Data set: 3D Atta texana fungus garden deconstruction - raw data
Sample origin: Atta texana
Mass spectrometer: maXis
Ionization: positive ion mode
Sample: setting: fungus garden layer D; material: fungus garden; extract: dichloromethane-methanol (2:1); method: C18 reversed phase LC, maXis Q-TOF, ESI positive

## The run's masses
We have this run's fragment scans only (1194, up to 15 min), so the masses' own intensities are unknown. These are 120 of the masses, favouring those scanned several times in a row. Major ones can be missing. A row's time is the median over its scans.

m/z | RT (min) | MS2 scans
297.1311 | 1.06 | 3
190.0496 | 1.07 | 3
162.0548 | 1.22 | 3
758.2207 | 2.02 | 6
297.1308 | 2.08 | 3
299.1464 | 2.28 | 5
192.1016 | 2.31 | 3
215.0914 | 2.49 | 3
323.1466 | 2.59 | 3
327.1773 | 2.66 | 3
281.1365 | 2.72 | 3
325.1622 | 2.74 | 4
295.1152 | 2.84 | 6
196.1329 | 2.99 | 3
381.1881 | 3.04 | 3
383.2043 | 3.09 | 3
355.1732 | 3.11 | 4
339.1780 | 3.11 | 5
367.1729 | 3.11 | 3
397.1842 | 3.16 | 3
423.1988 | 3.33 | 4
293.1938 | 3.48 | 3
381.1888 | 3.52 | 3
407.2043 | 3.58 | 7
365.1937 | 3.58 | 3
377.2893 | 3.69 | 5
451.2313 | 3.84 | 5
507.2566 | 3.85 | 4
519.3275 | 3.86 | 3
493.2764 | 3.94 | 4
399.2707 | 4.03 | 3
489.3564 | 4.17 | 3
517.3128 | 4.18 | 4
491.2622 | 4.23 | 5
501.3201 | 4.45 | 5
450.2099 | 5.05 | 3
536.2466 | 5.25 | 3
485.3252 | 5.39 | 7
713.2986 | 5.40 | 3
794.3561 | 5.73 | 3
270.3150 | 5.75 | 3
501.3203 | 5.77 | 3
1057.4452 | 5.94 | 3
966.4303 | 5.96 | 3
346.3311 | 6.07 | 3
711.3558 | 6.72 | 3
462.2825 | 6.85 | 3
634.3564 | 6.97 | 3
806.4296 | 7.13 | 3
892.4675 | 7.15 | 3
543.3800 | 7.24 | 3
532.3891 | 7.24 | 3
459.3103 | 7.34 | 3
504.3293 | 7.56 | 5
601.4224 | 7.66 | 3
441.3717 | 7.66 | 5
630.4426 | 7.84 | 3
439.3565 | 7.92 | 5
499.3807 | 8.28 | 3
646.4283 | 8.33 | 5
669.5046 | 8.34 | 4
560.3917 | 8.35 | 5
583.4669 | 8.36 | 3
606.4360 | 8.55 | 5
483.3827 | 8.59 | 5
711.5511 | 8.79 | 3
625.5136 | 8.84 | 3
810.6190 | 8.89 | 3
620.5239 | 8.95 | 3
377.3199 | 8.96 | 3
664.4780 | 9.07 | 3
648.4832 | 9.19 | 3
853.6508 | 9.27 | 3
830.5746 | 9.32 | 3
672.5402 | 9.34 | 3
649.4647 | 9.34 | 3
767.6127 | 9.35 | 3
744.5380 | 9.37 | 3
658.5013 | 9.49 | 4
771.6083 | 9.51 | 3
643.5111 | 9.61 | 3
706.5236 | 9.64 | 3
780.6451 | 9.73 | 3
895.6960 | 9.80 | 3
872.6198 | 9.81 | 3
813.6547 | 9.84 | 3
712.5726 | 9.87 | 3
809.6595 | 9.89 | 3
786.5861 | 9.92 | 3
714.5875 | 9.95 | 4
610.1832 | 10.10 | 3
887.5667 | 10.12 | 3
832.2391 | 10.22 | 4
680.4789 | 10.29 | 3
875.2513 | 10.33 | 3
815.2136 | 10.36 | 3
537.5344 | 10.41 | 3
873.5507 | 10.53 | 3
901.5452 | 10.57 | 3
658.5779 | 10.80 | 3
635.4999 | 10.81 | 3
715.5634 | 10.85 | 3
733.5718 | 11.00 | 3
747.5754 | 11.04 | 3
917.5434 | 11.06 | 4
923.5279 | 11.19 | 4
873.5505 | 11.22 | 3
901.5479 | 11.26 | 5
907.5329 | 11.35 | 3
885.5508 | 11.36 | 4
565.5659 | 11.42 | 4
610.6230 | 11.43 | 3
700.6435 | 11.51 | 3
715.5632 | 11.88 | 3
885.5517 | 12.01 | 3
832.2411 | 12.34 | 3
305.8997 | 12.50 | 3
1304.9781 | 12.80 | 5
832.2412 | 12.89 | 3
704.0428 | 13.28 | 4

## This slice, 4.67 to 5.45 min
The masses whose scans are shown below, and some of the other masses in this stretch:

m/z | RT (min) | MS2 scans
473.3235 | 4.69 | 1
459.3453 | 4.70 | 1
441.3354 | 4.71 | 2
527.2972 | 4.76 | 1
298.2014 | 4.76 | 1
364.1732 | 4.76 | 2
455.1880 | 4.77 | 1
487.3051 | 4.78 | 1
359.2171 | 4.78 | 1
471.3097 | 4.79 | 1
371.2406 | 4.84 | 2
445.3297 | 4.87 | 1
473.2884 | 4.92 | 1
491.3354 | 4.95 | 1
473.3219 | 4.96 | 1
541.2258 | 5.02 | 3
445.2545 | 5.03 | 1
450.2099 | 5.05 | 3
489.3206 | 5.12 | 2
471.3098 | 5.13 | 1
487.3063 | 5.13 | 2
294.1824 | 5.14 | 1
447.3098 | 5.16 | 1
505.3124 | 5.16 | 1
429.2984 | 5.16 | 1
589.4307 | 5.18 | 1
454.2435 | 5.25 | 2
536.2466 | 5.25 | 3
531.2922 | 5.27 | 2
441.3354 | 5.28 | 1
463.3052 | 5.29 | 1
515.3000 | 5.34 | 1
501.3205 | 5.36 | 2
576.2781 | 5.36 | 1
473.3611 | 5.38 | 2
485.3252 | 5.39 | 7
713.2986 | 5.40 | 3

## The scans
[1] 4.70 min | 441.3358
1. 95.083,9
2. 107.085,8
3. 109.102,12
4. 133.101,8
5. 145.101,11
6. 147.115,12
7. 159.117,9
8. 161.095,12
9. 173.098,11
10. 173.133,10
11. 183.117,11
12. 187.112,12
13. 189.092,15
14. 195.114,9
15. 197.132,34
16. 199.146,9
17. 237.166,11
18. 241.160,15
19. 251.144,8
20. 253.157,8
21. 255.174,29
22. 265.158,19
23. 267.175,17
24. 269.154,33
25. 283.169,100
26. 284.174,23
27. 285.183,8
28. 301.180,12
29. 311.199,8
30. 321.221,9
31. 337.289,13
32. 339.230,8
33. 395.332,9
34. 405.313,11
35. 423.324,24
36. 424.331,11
Ion formula probably C29H45O3+.
Fragment ions: 424.331 C29H44O2+• | 423.324 C29H43O2+ (H2O lost) | 405.313 C29H41O+ (2 H2O lost) | 395.332 C28H43O+ (CH2O2 lost) | 339.230 C23H31O2+ | 337.289 C25H37+ | 311.199 C21H27O2+ | 301.180 C19H25O3+ | 285.183 C19H25O2+ | 283.169 C19H23O2+ | 269.154 C18H21O2+ | 267.175 C19H23O+ | 255.174 C18H23O+ | 253.157 C18H21O+ | 197.132 C15H17+ | 187.112 C13H15O+ | 183.117 C14H15+ | 173.133 C13H17+ | 161.095 C11H13O+ | 159.117 C12H15+ | 145.101 C11H13+ | 133.101 C10H13+ | 109.102 C8H13+ | 107.085 C8H11+

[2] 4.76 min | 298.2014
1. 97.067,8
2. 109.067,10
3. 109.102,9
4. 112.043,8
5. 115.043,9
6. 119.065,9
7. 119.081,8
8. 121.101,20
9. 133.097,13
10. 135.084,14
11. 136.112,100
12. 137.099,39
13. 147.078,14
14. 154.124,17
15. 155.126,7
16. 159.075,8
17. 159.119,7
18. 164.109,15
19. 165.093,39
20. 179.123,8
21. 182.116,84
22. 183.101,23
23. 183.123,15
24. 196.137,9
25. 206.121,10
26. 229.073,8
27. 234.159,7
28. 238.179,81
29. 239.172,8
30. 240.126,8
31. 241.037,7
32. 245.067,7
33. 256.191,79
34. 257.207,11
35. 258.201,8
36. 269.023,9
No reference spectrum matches. No confident formula. Precursor loses C2H2O to 256.191, C2H4O2 to 238.179. Low-mass fragments fit 136.112 C9H14N+, 133.097 C5H13N2O2+, 121.101 C9H13+, 119.081 C4H11N2O2+.

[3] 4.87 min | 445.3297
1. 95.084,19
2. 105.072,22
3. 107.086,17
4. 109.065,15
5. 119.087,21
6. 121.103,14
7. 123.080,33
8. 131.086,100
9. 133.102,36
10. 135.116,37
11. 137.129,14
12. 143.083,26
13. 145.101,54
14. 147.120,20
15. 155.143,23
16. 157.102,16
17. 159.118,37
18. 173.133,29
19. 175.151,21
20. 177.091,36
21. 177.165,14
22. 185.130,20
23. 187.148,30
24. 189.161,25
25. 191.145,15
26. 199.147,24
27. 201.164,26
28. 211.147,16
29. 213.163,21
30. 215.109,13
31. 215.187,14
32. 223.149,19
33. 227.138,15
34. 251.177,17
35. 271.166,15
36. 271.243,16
Composition C28H45O4+; not identified further.
Fragment ions: 271.243 C20H31+ | 213.163 C16H21+ | 211.147 C16H19+ | 201.164 C15H21+ | 199.147 C15H19+ | 187.148 C14H19+ | 177.091 C11H13O2+ | 173.133 C13H17+ | 159.118 C12H15+ | 155.143 C10H19O+ | 145.101 C11H13+ | 135.116 C10H15+ | 131.086 C10H11+ | 123.080 C8H11O+ | 109.065 C7H9O+ | 107.086 C8H11+

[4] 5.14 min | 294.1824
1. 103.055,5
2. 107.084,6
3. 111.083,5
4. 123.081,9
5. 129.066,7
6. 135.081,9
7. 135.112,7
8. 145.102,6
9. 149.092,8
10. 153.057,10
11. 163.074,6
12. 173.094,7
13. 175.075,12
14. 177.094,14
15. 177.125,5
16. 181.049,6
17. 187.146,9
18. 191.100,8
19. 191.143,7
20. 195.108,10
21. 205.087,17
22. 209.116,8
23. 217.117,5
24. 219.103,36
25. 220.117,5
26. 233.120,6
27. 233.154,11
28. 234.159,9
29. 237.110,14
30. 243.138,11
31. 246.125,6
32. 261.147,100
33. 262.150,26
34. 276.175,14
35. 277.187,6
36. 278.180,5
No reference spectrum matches. No confident formula. Low-mass fragments fit 149.092 C5H13N2O3+, 135.112 C5H15N2O2+, 135.081 C9H11O+, 103.055 C8H7+.

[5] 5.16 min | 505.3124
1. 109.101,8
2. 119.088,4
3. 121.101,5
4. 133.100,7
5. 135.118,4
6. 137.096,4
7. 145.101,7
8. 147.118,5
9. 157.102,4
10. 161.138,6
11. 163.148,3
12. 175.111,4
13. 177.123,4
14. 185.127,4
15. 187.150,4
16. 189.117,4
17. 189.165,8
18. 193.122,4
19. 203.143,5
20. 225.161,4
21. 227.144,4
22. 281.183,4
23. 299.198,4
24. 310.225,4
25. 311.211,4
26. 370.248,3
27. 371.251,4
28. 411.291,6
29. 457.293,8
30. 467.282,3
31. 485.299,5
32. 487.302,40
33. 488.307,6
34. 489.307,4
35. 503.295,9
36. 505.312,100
Ion formula probably C27H46NaO7+.
Fragment ions: 505.312 C27H46NaO7+ (precursor) | 487.302 C27H44NaO6+ (H2O lost) | 457.293 C26H42NaO5+ (CH4O2 lost) | 411.291 C27H39O3+ | 299.198 C18H28NaO2+ | 227.144 C16H19O+ | 203.143 C14H19O+ | 193.122 C12H17O2+ | 175.111 C12H15O+ | 163.148 C12H19+ | 157.102 C12H13+ | 145.101 C11H13+ | 137.096 C9H13O+ | 121.101 C9H13+ | 109.101 C8H13+

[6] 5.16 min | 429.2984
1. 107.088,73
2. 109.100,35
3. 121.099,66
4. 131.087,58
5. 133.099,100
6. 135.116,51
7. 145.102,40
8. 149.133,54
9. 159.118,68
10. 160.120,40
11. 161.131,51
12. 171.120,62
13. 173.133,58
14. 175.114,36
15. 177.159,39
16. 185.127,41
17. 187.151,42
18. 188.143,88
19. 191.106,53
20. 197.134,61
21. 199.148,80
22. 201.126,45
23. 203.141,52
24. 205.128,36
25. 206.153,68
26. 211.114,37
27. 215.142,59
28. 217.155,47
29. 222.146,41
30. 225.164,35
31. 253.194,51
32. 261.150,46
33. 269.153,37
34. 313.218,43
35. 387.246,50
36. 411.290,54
Ion formula probably C27H41O4+.

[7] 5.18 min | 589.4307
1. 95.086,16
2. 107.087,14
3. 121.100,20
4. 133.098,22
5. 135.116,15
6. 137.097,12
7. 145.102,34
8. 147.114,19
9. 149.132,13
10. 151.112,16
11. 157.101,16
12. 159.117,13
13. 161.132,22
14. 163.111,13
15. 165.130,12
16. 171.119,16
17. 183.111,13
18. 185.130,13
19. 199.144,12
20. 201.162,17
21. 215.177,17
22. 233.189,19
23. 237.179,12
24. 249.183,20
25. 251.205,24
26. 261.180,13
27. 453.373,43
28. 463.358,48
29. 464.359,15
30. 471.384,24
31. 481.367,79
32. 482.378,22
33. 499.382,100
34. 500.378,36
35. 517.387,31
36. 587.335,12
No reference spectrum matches. No confident formula. Low-mass fragments fit 161.132 C12H17+, 159.117 C12H15+, 157.101 C12H13+, 151.112 C10H15O+, 149.132 C11H17+, 137.097 C9H13O+, 135.116 C10H15+, 95.086 C7H11+.

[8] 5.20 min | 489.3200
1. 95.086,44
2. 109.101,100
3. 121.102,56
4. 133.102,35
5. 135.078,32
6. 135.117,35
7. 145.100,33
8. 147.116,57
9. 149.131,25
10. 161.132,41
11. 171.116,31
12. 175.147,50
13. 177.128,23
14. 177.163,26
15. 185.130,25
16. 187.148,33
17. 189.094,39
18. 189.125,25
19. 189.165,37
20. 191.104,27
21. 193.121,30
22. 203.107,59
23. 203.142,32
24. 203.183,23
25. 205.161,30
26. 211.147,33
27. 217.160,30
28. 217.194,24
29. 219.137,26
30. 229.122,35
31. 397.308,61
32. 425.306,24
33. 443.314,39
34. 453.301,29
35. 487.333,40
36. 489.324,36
Ion formula probably C29H45O6+. A better scan would help confirm this.
Fragment ions: 489.324 C29H45O6+ (precursor) | 453.301 C29H41O4+ (2 H2O lost) | 443.314 C28H43O4+ (CH2O2 lost) | 425.306 C28H41O3+ (CH2O2 + H2O lost) | 397.308 C27H41O2+ (C2H4O4 lost) | 229.122 C15H17O2+ | 219.137 C14H19O2+ | 217.160 C15H21O+ | 211.147 C16H19+ | 203.142 C14H19O+ | 203.107 C13H15O2+ | 189.165 C14H21+ | 187.148 C14H19+ | 177.163 C13H21+ | 177.128 C12H17O+ | 171.116 C13H15+ | 161.132 C12H17+ | 147.116 C11H15+ | 135.117 C10H15+ | 133.102 C10H13+ | 121.102 C9H13+ | 109.101 C8H13+ | 95.086 C7H11+
Structure candidates for C29H44O6 [M+H]+, most likely first: CC(=O)OC1CC(=O)OC(C)(C)C2CCC3(C)C(CCC4C(C5(C)CCC(=O)O5)CCC43C)C12C 10% | other 90%

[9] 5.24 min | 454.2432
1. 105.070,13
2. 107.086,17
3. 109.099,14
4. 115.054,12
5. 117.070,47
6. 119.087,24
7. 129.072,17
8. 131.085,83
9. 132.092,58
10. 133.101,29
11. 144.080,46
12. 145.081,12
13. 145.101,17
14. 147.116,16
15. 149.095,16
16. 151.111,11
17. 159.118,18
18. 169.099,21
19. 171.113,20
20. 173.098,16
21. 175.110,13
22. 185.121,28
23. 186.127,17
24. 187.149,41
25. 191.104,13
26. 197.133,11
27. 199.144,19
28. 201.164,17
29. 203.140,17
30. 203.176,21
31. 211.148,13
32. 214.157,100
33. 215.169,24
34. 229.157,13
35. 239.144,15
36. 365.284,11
Ion formula probably C23H36NO8+. A better scan would help confirm this.
Fragment ions: 239.144 C17H19O+ | 211.148 C16H19+ | 201.164 C15H21+ | 197.133 C15H17+ | 186.127 C13H16N+ | 151.111 C10H15O+ | 149.095 C10H13O+ | 147.116 C11H15+ | 145.101 C11H13+ | 133.101 C10H13+ | 131.085 C10H11+ | 117.070 C9H9+ | 115.054 C9H7+ | 105.070 C8H9+

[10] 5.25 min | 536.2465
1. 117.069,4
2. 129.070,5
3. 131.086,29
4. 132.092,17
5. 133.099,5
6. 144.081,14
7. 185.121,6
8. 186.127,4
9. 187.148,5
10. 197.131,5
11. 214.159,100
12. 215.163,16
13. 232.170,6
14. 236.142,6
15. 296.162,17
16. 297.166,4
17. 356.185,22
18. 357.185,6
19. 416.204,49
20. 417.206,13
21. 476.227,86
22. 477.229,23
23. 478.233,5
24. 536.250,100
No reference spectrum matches. No confident formula. Precursor loses C2H4O2 to 476.227, C6H12O6 to 356.185. Low-mass fragments fit 144.081 C10H10N+, 131.086 C10H11+, 129.070 C10H9+.

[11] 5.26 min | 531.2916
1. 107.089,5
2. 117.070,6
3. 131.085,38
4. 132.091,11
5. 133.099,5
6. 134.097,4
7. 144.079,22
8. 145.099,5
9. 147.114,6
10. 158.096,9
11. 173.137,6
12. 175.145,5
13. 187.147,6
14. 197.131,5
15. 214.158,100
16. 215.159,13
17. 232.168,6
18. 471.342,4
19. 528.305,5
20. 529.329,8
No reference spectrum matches. No confident formula. Low-mass fragments fit 158.096 C11H12N+, 131.085 C10H11+, 117.070 C9H9+.

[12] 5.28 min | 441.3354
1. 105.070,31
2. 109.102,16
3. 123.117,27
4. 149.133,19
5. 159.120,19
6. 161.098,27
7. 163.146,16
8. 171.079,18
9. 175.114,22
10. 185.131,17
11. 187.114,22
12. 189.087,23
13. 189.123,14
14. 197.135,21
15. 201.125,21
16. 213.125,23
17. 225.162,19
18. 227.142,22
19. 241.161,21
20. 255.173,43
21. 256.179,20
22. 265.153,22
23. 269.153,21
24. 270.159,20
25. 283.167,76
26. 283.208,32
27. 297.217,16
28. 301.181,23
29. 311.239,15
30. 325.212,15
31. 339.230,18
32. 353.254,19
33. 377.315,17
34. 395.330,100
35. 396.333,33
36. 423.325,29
Composition C29H45O3+; not identified further.

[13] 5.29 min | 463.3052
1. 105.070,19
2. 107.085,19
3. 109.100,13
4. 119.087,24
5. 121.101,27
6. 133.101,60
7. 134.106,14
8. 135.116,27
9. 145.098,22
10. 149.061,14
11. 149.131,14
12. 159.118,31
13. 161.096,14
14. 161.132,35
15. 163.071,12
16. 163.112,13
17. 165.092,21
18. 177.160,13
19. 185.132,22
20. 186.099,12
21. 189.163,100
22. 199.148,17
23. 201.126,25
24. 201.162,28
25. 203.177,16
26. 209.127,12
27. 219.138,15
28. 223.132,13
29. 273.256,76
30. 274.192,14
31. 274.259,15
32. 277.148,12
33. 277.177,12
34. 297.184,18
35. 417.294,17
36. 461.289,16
Composition C27H43O6+; not identified further.

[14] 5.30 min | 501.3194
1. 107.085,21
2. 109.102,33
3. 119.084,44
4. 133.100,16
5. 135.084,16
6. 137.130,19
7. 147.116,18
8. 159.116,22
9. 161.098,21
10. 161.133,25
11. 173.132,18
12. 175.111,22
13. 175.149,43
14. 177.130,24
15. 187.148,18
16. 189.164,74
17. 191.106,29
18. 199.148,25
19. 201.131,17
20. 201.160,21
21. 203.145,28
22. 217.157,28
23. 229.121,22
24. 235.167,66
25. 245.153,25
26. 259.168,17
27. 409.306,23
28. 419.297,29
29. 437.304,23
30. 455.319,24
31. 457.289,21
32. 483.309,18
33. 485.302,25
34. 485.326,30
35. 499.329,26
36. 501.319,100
C30H45O6+; most likely C30H44O6 as [M+H]+. No structure assigned.

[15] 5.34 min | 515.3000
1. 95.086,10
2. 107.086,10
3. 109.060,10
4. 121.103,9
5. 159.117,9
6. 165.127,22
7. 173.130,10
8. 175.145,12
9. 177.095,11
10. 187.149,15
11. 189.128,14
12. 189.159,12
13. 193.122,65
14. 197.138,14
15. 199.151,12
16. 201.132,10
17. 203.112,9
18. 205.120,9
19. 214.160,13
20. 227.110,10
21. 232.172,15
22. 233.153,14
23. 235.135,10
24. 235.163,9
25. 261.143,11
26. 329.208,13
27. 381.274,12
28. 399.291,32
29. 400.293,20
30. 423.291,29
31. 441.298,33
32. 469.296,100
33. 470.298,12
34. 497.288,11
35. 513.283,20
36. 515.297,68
Composition C30H43O7+; not identified further.
Fragment ions: 515.297 C30H43O7+ (precursor) | 497.288 C30H41O6+ (H2O lost) | 469.296 C29H41O5+ (CH2O2 lost) | 441.298 C28H41O4+ (C2H2O3 lost) | 423.291 C28H39O3+ (C2H4O4 lost) | 399.291 C26H39O3+ | 233.153 C15H21O2+ | 193.122 C12H17O2+ | 189.128 C13H17O+ | 187.149 C14H19+ | 165.127 C11H17O+ | 159.117 C12H15+ | 107.086 C8H11+ | 95.086 C7H11+

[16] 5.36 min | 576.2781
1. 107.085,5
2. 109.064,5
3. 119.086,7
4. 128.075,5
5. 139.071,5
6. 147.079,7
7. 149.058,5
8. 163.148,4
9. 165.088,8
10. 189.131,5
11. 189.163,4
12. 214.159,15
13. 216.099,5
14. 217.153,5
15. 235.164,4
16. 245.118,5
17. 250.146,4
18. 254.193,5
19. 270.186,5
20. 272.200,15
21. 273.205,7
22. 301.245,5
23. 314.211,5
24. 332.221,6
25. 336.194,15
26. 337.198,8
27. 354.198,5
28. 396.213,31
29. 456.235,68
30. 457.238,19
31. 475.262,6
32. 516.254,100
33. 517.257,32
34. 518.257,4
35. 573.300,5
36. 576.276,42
Ion formula probably C29H39N5NaO6+. A better scan would help confirm this.

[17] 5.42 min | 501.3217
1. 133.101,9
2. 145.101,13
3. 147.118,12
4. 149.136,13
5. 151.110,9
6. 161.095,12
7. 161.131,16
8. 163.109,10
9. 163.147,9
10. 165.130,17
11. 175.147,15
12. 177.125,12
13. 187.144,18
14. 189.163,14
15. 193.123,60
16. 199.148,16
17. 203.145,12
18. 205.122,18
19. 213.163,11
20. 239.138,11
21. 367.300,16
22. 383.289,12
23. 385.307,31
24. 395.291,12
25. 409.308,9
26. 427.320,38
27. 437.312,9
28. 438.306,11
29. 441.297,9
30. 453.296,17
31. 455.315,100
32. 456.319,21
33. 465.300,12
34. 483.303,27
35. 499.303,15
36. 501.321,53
Composition C30H45O6+; not identified further.
Fragment ions: 501.321 C30H45O6+ (precursor) | 465.300 C30H41O4+ (2 H2O lost) | 455.315 C29H43O4+ (CH2O2 lost) | 427.320 C28H43O3+ (C2H2O3 lost) | 409.308 C28H41O2+ (C2H4O4 lost) | 367.300 C26H39O+ | 213.163 C16H21+ | 205.122 C13H17O2+ | 199.148 C15H19+ | 193.123 C12H17O2+ | 189.163 C14H21+ | 145.101 C11H13+ | 133.101 C10H13+

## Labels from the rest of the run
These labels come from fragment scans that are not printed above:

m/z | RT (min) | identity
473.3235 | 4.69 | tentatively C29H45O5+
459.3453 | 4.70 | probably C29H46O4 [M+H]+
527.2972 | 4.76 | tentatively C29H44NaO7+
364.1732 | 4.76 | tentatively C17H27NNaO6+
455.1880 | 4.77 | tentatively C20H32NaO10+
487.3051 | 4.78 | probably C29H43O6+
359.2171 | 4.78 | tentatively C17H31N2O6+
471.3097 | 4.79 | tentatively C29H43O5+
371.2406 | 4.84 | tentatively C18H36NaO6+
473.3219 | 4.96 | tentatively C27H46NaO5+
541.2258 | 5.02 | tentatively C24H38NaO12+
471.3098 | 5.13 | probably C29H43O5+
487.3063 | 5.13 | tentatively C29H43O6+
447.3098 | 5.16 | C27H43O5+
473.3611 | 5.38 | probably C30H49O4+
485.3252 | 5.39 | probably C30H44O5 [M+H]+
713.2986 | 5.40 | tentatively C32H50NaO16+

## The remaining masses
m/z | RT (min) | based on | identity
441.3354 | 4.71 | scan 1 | tentatively C29H45O3+
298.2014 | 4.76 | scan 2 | no label
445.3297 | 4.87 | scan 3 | C28H45O4+
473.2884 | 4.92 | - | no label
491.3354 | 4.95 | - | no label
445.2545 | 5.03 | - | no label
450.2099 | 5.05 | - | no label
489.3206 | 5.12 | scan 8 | tentatively C29H45O6+
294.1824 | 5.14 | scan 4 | no label
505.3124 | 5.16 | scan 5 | tentatively C27H46NaO7+
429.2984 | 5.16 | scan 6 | tentatively C27H41O4+
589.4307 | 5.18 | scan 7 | no label
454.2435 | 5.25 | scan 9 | tentatively C23H36NO8+
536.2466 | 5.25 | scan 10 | no label
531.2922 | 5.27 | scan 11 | no label
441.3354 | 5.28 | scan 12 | probably C29H45O3+
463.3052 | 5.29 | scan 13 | probably C27H43O6+
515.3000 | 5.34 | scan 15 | C30H43O7+
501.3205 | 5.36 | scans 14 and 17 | probably C30H44O6 [M+H]+
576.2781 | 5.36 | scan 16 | tentatively C29H39N5NaO6+